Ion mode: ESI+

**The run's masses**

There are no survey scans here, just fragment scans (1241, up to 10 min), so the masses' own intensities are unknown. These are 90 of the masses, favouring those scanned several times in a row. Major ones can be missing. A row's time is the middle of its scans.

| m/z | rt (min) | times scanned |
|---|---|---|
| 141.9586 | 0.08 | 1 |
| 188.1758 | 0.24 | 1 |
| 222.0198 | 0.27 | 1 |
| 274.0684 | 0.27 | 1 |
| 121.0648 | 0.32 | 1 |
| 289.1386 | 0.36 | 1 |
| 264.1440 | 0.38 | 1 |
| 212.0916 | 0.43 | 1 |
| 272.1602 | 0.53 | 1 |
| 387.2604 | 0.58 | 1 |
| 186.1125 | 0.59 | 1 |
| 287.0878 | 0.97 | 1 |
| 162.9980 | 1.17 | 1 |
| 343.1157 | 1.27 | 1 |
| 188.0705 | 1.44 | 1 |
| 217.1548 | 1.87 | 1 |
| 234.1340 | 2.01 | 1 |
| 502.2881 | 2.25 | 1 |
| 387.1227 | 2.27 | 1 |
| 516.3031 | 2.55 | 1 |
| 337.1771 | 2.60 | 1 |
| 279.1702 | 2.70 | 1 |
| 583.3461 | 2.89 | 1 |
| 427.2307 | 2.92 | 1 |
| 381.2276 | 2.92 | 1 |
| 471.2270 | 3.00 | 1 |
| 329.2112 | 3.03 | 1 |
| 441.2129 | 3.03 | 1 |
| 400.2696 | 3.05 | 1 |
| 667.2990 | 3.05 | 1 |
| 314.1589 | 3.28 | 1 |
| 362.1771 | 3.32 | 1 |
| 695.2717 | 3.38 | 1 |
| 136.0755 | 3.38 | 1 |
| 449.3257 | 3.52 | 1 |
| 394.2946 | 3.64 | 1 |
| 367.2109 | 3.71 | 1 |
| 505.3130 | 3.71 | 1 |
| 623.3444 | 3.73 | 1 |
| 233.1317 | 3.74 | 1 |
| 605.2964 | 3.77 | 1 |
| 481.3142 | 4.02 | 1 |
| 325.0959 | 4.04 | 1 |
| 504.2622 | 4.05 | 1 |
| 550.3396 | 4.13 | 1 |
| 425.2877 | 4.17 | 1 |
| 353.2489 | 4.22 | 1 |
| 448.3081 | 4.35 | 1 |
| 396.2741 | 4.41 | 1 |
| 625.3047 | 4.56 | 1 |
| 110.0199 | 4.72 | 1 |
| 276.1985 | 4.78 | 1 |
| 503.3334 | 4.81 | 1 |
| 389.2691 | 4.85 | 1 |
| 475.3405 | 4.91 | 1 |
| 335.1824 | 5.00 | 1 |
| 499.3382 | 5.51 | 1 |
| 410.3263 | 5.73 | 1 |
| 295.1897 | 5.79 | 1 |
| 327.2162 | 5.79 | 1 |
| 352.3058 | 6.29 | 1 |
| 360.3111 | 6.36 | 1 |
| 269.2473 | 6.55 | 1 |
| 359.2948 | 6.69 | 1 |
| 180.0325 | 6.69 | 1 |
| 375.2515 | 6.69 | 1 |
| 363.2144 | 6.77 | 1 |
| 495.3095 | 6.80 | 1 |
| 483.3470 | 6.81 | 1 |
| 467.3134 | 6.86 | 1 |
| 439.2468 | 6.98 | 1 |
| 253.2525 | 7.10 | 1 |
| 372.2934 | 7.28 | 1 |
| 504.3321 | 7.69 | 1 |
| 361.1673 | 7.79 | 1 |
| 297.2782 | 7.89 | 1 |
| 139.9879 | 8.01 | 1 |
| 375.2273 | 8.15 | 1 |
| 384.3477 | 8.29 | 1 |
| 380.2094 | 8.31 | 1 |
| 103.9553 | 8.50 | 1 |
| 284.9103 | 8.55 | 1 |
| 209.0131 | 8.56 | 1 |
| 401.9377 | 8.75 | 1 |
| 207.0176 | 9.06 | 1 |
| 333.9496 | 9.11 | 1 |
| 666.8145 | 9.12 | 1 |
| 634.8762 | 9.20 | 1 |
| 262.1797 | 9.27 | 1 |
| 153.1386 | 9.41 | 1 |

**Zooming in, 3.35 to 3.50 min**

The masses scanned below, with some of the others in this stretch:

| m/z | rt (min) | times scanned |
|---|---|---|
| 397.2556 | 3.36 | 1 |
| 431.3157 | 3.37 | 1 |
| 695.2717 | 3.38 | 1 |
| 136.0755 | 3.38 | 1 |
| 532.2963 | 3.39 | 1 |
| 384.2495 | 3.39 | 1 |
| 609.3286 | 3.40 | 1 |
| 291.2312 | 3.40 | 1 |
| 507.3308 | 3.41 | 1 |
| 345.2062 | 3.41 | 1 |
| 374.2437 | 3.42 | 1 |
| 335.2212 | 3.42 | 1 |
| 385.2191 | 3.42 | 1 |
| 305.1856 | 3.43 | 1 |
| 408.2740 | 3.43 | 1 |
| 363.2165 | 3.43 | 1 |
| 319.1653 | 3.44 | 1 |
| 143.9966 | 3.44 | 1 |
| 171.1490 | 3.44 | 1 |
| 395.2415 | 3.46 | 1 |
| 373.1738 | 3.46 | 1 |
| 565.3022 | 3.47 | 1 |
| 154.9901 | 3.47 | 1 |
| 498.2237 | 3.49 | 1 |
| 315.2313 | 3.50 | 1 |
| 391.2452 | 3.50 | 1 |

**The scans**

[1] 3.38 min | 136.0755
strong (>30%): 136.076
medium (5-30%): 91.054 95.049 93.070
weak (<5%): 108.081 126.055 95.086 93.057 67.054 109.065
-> Ion formula C8H10NO+; adduct and structure open.
Assigned peaks: m/z 67.054 C5H7+ (C3H3NO lost) | m/z 91.054 C7H7+ (CH3NO lost) | m/z 93.070 C7H9+ (HNCO lost) | m/z 95.049 C6H7O+ (C2H3N lost) | m/z 108.081 C7H10N+ (CO lost) | m/z 109.065 C7H9O+ (HCN lost) | m/z 136.076 C8H10NO+ (precursor)

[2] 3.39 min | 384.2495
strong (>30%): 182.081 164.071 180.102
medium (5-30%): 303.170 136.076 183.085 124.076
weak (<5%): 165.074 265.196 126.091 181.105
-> Tentative composition C19H34N3O5+. This scan alone may not settle the call.
Assigned peaks: m/z 124.076 C7H10NO+ | m/z 136.076 C8H10NO+ | m/z 164.071 C9H10NO2+ | m/z 180.102 C10H14NO2+ | m/z 182.081 C9H12NO3+ | m/z 303.170 C17H23N2O3+

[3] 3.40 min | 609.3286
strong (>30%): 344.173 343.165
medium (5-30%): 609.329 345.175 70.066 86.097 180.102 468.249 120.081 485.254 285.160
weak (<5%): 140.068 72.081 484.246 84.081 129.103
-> Tentative composition C33H45N4O7+.
Assigned peaks: m/z 70.066 C4H8N+ | m/z 86.097 C5H12N+ | m/z 120.081 C8H10N+ | m/z 180.102 C10H14NO2+ | m/z 285.160 C17H21N2O2+ | m/z 343.165 C19H23N2O4+ | m/z 344.173 C19H24N2O4+• | m/z 468.249 C26H34N3O5+ (C7H11NO2 lost) | m/z 485.254 C28H37O7+ (C5H8N4 lost) | m/z 609.329 C33H45N4O7+ (precursor)

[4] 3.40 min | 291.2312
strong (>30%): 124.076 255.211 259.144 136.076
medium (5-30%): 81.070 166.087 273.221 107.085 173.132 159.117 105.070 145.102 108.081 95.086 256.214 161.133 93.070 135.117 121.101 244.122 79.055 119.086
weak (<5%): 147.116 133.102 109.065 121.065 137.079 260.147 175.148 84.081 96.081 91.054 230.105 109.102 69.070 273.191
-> Ion C19H31O2+, likely [M+H]+ of C19H30O2; structure open. Much of the strong signal is not assigned to this ion.

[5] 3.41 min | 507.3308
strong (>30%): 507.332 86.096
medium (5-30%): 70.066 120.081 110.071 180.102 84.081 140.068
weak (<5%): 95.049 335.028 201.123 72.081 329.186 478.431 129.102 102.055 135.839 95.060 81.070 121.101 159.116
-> Low-mass fragments fit 129.102 C6H13N2O+, 121.101 C9H13+, 120.081 C8H10N+, 110.071 C5H8N3+, 102.055 C4H8NO2+, 95.060 C5H7N2+, 95.049 C6H7O+, 86.096 C5H12N+, 84.081 C5H10N+, 81.070 C6H9+, 72.081 C4H10N+, 70.066 C4H8N+. Often a marker: 120.081 (phenylalanine immonium), 110.071 (histidine immonium), 86.096 (leucine or isoleucine immonium); isomers are possible.

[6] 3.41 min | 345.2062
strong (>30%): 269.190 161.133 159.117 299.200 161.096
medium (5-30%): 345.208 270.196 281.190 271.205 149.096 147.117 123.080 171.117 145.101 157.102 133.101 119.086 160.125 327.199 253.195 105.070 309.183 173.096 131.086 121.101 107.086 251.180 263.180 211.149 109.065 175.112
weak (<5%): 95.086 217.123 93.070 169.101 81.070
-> Ion formula C21H29O4+; adduct and structure open. Class: Steroids and steroid derivatives.
Assigned peaks: m/z 81.070 C6H9+ | m/z 93.070 C7H9+ | m/z 95.086 C7H11+ | m/z 105.070 C8H9+ | m/z 107.086 C8H11+ | m/z 109.065 C7H9O+ | m/z 119.086 C9H11+ | m/z 121.101 C9H13+ | m/z 123.080 C8H11O+ | m/z 131.086 C10H11+ | m/z 133.101 C10H13+ | m/z 145.101 C11H13+ | m/z 147.117 C11H15+ (C10H14O4 lost) | m/z 149.096 C10H13O+ (C11H16O3 lost) | m/z 157.102 C12H13+ (C9H16O4 lost) | m/z 159.117 C12H15+ (C9H14O4 lost) | m/z 161.096 C11H13O+ (C10H16O3 lost) | m/z 161.133 C12H17+ (C9H12O4 lost) | m/z 169.101 C13H13+ (C8H16O4 lost) | m/z 171.117 C13H15+ (C8H14O4 lost) | m/z 173.096 C12H13O+ (C9H16O3 lost) | m/z 175.112 C12H15O+ (C9H14O3 lost) | m/z 211.149 C16H19+ (C5H10O4 lost) | m/z 217.123 C14H17O2+ (C7H12O2 lost) | m/z 251.180 C19H23+ (C2H6O4 lost) | m/z 253.195 C19H25+ (C2H4O4 lost) | m/z 263.180 C20H23+ | m/z 269.190 C19H25O+ (C2H4O3 lost) | m/z 271.205 C19H27O+ (C2H2O3 lost) | m/z 281.190 C20H25O+ (CH2O2 + H2O lost) | m/z 299.200 C20H27O2+ (CH2O2 lost) | m/z 345.208 C21H29O4+ (precursor)

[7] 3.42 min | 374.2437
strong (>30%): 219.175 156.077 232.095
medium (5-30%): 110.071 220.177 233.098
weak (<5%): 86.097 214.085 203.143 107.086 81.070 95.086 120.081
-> Ion C21H32N3O3+, likely [M+H]+ of C21H31N3O3; structure open. This scan alone may not settle the call.
Assigned peaks: m/z 86.097 C5H12N+ | m/z 110.071 C5H8N3+ | m/z 156.077 C6H10N3O2+ | m/z 219.175 C15H23O+ (C6H9N3O2 lost)
Structure candidates for C21H31N3O3 [M+H]+, most likely first: 18% CC(C)(C)c1cc(CNC(Cc2cnc[nH]2)C(=O)O)cc(C(C)(C)C)c1O (in silico) | 82% not listed

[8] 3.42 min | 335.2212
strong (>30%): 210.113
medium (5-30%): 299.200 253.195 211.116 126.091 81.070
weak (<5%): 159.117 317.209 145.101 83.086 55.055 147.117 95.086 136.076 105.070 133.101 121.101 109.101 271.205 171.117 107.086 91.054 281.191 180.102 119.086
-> Ion C20H31O4+, likely [M+H]+ of C20H30O4; structure open. Much of the strong signal is not assigned to this ion.

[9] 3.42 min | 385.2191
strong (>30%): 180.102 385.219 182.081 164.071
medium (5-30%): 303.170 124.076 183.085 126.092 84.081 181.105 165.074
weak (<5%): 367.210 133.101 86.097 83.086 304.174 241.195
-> Tentative composition C18H34NaO7+. Another ion of the same compound would help confirm this. Much of the strong signal is not assigned to this ion.

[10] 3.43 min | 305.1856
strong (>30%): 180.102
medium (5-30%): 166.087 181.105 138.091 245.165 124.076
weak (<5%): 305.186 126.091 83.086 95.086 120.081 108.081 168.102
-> Ion formula C17H25N2O3+; adduct and structure open.
Assigned peaks: m/z 124.076 C7H10NO+ (C10H15NO2 lost) | m/z 126.091 C7H12NO+ (C10H13NO2 lost) | m/z 138.091 C8H12NO+ (C9H13NO2 lost) | m/z 166.087 C9H12NO2+ (C8H13NO lost) | m/z 180.102 C10H14NO2+ (C7H11NO lost) | m/z 245.165 C15H21N2O+ (C2H4O2 lost) | m/z 305.186 C17H25N2O3+ (precursor)

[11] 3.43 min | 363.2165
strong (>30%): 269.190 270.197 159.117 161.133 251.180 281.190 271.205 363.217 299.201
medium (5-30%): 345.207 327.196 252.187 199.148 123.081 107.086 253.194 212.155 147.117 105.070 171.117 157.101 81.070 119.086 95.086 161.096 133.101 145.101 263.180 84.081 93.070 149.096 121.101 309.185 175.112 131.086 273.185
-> Formula only (level 4): C21H30O5, [M+H]+.
Assigned peaks: m/z 81.070 C6H9+ | m/z 93.070 C7H9+ | m/z 95.086 C7H11+ | m/z 105.070 C8H9+ | m/z 107.086 C8H11+ | m/z 119.086 C9H11+ | m/z 121.101 C9H13+ | m/z 123.081 C8H11O+ | m/z 131.086 C10H11+ | m/z 133.101 C10H13+ | m/z 145.101 C11H13+ | m/z 147.117 C11H15+ | m/z 149.096 C10H13O+ | m/z 157.101 C12H13+ | m/z 159.117 C12H15+ | m/z 161.096 C11H13O+ | m/z 161.133 C12H17+ | m/z 171.117 C13H15+ (C8H16O5 lost) | m/z 175.112 C12H15O+ (C9H16O4 lost) | m/z 199.148 C15H19+ (C6H12O5 lost) | m/z 212.155 C16H20+• | m/z 251.180 C19H23+ | m/z 252.187 C19H24+• | m/z 253.194 C19H25+ (C2H6O5 lost) | m/z 263.180 C20H23+ | m/z 269.190 C19H25O+ (C2H6O4 lost) | m/z 270.197 C19H26O+• | m/z 271.205 C19H27O+ (C2H4O4 lost) | m/z 273.185 C18H25O2+ (C3H6O3 lost) | m/z 281.190 C20H25O+ | m/z 299.201 C20H27O2+ (CH2O2 + H2O lost) | m/z 309.185 C21H25O2+ (3 H2O lost) | m/z 327.196 C21H27O3+ (2 H2O lost) | m/z 345.207 C21H29O4+ (H2O lost) | m/z 363.217 C21H31O5+ (precursor)

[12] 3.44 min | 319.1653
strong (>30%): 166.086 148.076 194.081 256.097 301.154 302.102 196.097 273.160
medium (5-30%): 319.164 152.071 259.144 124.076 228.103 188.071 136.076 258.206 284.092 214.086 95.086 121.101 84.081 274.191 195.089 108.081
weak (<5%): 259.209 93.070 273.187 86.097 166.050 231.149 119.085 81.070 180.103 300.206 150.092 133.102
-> Ion C17H23N2O4+, likely [M+H]+ of C17H22N2O4; structure open.
Assigned peaks: m/z 81.070 C6H9+ | m/z 84.081 C5H10N+ | m/z 86.097 C5H12N+ | m/z 93.070 C7H9+ | m/z 95.086 C7H11+ | m/z 108.081 C7H10N+ | m/z 119.085 C9H11+ | m/z 121.101 C9H13+ (C8H10N2O4 lost) | m/z 124.076 C7H10NO+ (C10H13NO3 lost) | m/z 136.076 C8H10NO+ (C9H13NO3 lost) | m/z 148.076 C9H10NO+ (C8H13NO3 lost) | m/z 152.071 C8H10NO2+ (C9H13NO2 lost) | m/z 166.050 C8H8NO3+ (C9H15NO lost) | m/z 166.086 C9H12NO2+ (C8H11NO2 lost) | m/z 180.103 C10H14NO2+ (C7H9NO2 lost) | m/z 188.071 C11H10NO2+ (C6H13NO2 lost) | m/z 194.081 C10H12NO3+ (C7H11NO lost) | m/z 196.097 C10H14NO3+ (C7H9NO lost) | m/z 214.086 C13H12NO2+ (C4H11NO2 lost) | m/z 228.103 C14H14NO2+ (C3H9NO2 lost) | m/z 231.149 C14H19N2O+ (C3H4O3 lost) | m/z 256.097 C15H14NO3+ | m/z 259.144 C15H19N2O2+ (C2H4O2 lost) | m/z 273.160 C16H21N2O2+ (CH2O2 lost) | m/z 301.154 C17H21N2O3+ (H2O lost) | m/z 319.164 C17H23N2O4+ (precursor)

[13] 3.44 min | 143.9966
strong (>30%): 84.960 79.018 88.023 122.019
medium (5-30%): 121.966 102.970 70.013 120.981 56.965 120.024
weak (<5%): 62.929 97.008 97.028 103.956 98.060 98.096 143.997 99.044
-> Reads as inorganic or metal-containing ion. This scan alone may not settle the call.

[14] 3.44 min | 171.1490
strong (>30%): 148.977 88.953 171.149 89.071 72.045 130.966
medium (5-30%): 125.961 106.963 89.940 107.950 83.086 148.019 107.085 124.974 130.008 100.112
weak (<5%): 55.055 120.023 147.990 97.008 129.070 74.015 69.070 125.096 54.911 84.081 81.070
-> Ion C9H19N2O+, likely [M+H]+ of C9H18N2O; structure open. Much of the strong signal is not assigned to this ion.

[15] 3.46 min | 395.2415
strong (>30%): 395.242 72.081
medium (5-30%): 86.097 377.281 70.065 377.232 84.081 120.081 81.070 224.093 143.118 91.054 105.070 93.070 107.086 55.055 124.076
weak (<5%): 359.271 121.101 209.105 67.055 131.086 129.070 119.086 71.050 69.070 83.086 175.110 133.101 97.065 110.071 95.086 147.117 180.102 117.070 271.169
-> Precursor loses H2O to 377.232. Low-mass fragments fit 147.117 C11H15+, 143.118 C7H15N2O+, 133.101 C10H13+, 131.086 C10H11+, 129.070 C10H9+, 121.101 C9H13+, 120.081 C8H10N+, 119.086 C9H11+, 117.070 C9H9+, 110.071 C5H8N3+, 107.086 C8H11+, 105.070 C8H9+, 97.065 C6H9O+, 95.086 C7H11+, 93.070 C7H9+, 91.054 C7H7+, 86.097 C5H12N+, 84.081 C5H10N+, 83.086 C6H11+, 81.070 C6H9+, 72.081 C4H10N+, 71.050 C4H7O+, 70.065 C4H8N+, 69.070 C5H9+, 67.055 C5H7+, 55.055 C4H7+. Often a marker: 120.081 (phenylalanine immonium), 86.097 (leucine or isoleucine immonium), 84.081 (lysine or pipecolate immonium); isomers are possible.

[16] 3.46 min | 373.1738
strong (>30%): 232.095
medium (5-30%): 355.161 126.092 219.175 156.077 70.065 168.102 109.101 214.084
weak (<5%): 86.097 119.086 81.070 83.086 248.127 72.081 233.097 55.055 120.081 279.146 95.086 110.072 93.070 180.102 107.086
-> Tentative composition C18H26N2NaO5+. Another ion of the same compound would help confirm this.
Assigned peaks: m/z 70.065 C4H8N+ | m/z 109.101 C8H13+ | m/z 126.092 C7H12NO+ | m/z 168.102 C9H14NO2+ | m/z 214.084 C11H13NNaO2+ (C7H13NO3 lost) | m/z 219.175 C15H23O+ (C3H3N2NaO4 lost) | m/z 232.095 C11H15NNaO3+ (C7H11NO2 lost)

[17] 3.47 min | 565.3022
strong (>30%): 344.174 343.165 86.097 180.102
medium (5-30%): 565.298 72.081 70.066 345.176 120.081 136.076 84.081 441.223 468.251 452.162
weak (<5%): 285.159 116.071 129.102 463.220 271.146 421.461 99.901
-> Low-mass fragments fit 136.076 C8H10NO+, 120.081 C8H10N+, 86.097 C5H12N+, 84.081 C5H10N+, 72.081 C4H10N+, 70.066 C4H8N+. Often a marker: 86.097 (leucine or isoleucine immonium), 70.066 (proline immonium); isomers are possible.

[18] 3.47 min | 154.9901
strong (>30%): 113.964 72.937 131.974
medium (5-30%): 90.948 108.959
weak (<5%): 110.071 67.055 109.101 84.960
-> Reads as inorganic or metal-containing ion.

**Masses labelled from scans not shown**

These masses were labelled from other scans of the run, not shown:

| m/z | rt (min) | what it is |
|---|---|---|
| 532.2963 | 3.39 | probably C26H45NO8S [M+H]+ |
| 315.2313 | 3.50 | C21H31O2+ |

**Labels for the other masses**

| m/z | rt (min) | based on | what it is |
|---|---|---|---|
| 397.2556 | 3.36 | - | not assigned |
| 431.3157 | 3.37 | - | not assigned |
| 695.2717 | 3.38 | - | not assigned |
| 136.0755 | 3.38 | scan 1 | C8H10NO+ |
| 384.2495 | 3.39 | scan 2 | tentatively C19H34N3O5+ |
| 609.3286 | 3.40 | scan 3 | tentatively C33H45N4O7+ |
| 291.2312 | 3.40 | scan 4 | probably C19H30O2 [M+H]+ (the spectrum may be mixed) |
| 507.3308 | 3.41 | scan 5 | not assigned |
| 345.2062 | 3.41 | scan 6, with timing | probably [M+H-H2O]+ of the molecule that gives 363.2165 (C21H30O5) |
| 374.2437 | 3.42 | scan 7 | probably C21H31N3O3 [M+H]+ |
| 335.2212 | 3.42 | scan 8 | probably C20H30O4 [M+H]+ (the spectrum may be mixed) |
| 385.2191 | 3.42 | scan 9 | tentatively C18H34NaO7+ (the spectrum may be mixed) |
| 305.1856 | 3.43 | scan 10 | C17H25N2O3+ |
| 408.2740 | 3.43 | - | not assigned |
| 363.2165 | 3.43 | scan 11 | probably C21H30O5 [M+H]+ |
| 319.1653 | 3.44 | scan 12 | probably C17H22N2O4 [M+H]+ |
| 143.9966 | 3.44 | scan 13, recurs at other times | probably an inorganic or metal-containing ion (perhaps background, or a peak's tail) |
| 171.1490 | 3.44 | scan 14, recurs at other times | probably C9H18N2O [M+H]+ (the spectrum may be mixed) (perhaps background, or a peak's tail) |
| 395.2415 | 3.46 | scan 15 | not assigned |
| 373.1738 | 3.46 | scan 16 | tentatively C18H26N2NaO5+ |
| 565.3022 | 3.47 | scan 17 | not assigned |
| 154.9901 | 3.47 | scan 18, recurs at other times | probably an inorganic or metal-containing ion (perhaps background, or a peak's tail) |
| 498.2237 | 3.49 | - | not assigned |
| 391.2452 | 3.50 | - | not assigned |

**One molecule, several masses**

- At 3.43 min, 2 masses probably come from one molecule, C21H30O5: 363.2165 [M+H]+ and 345.2062 [M+H-H2O]+.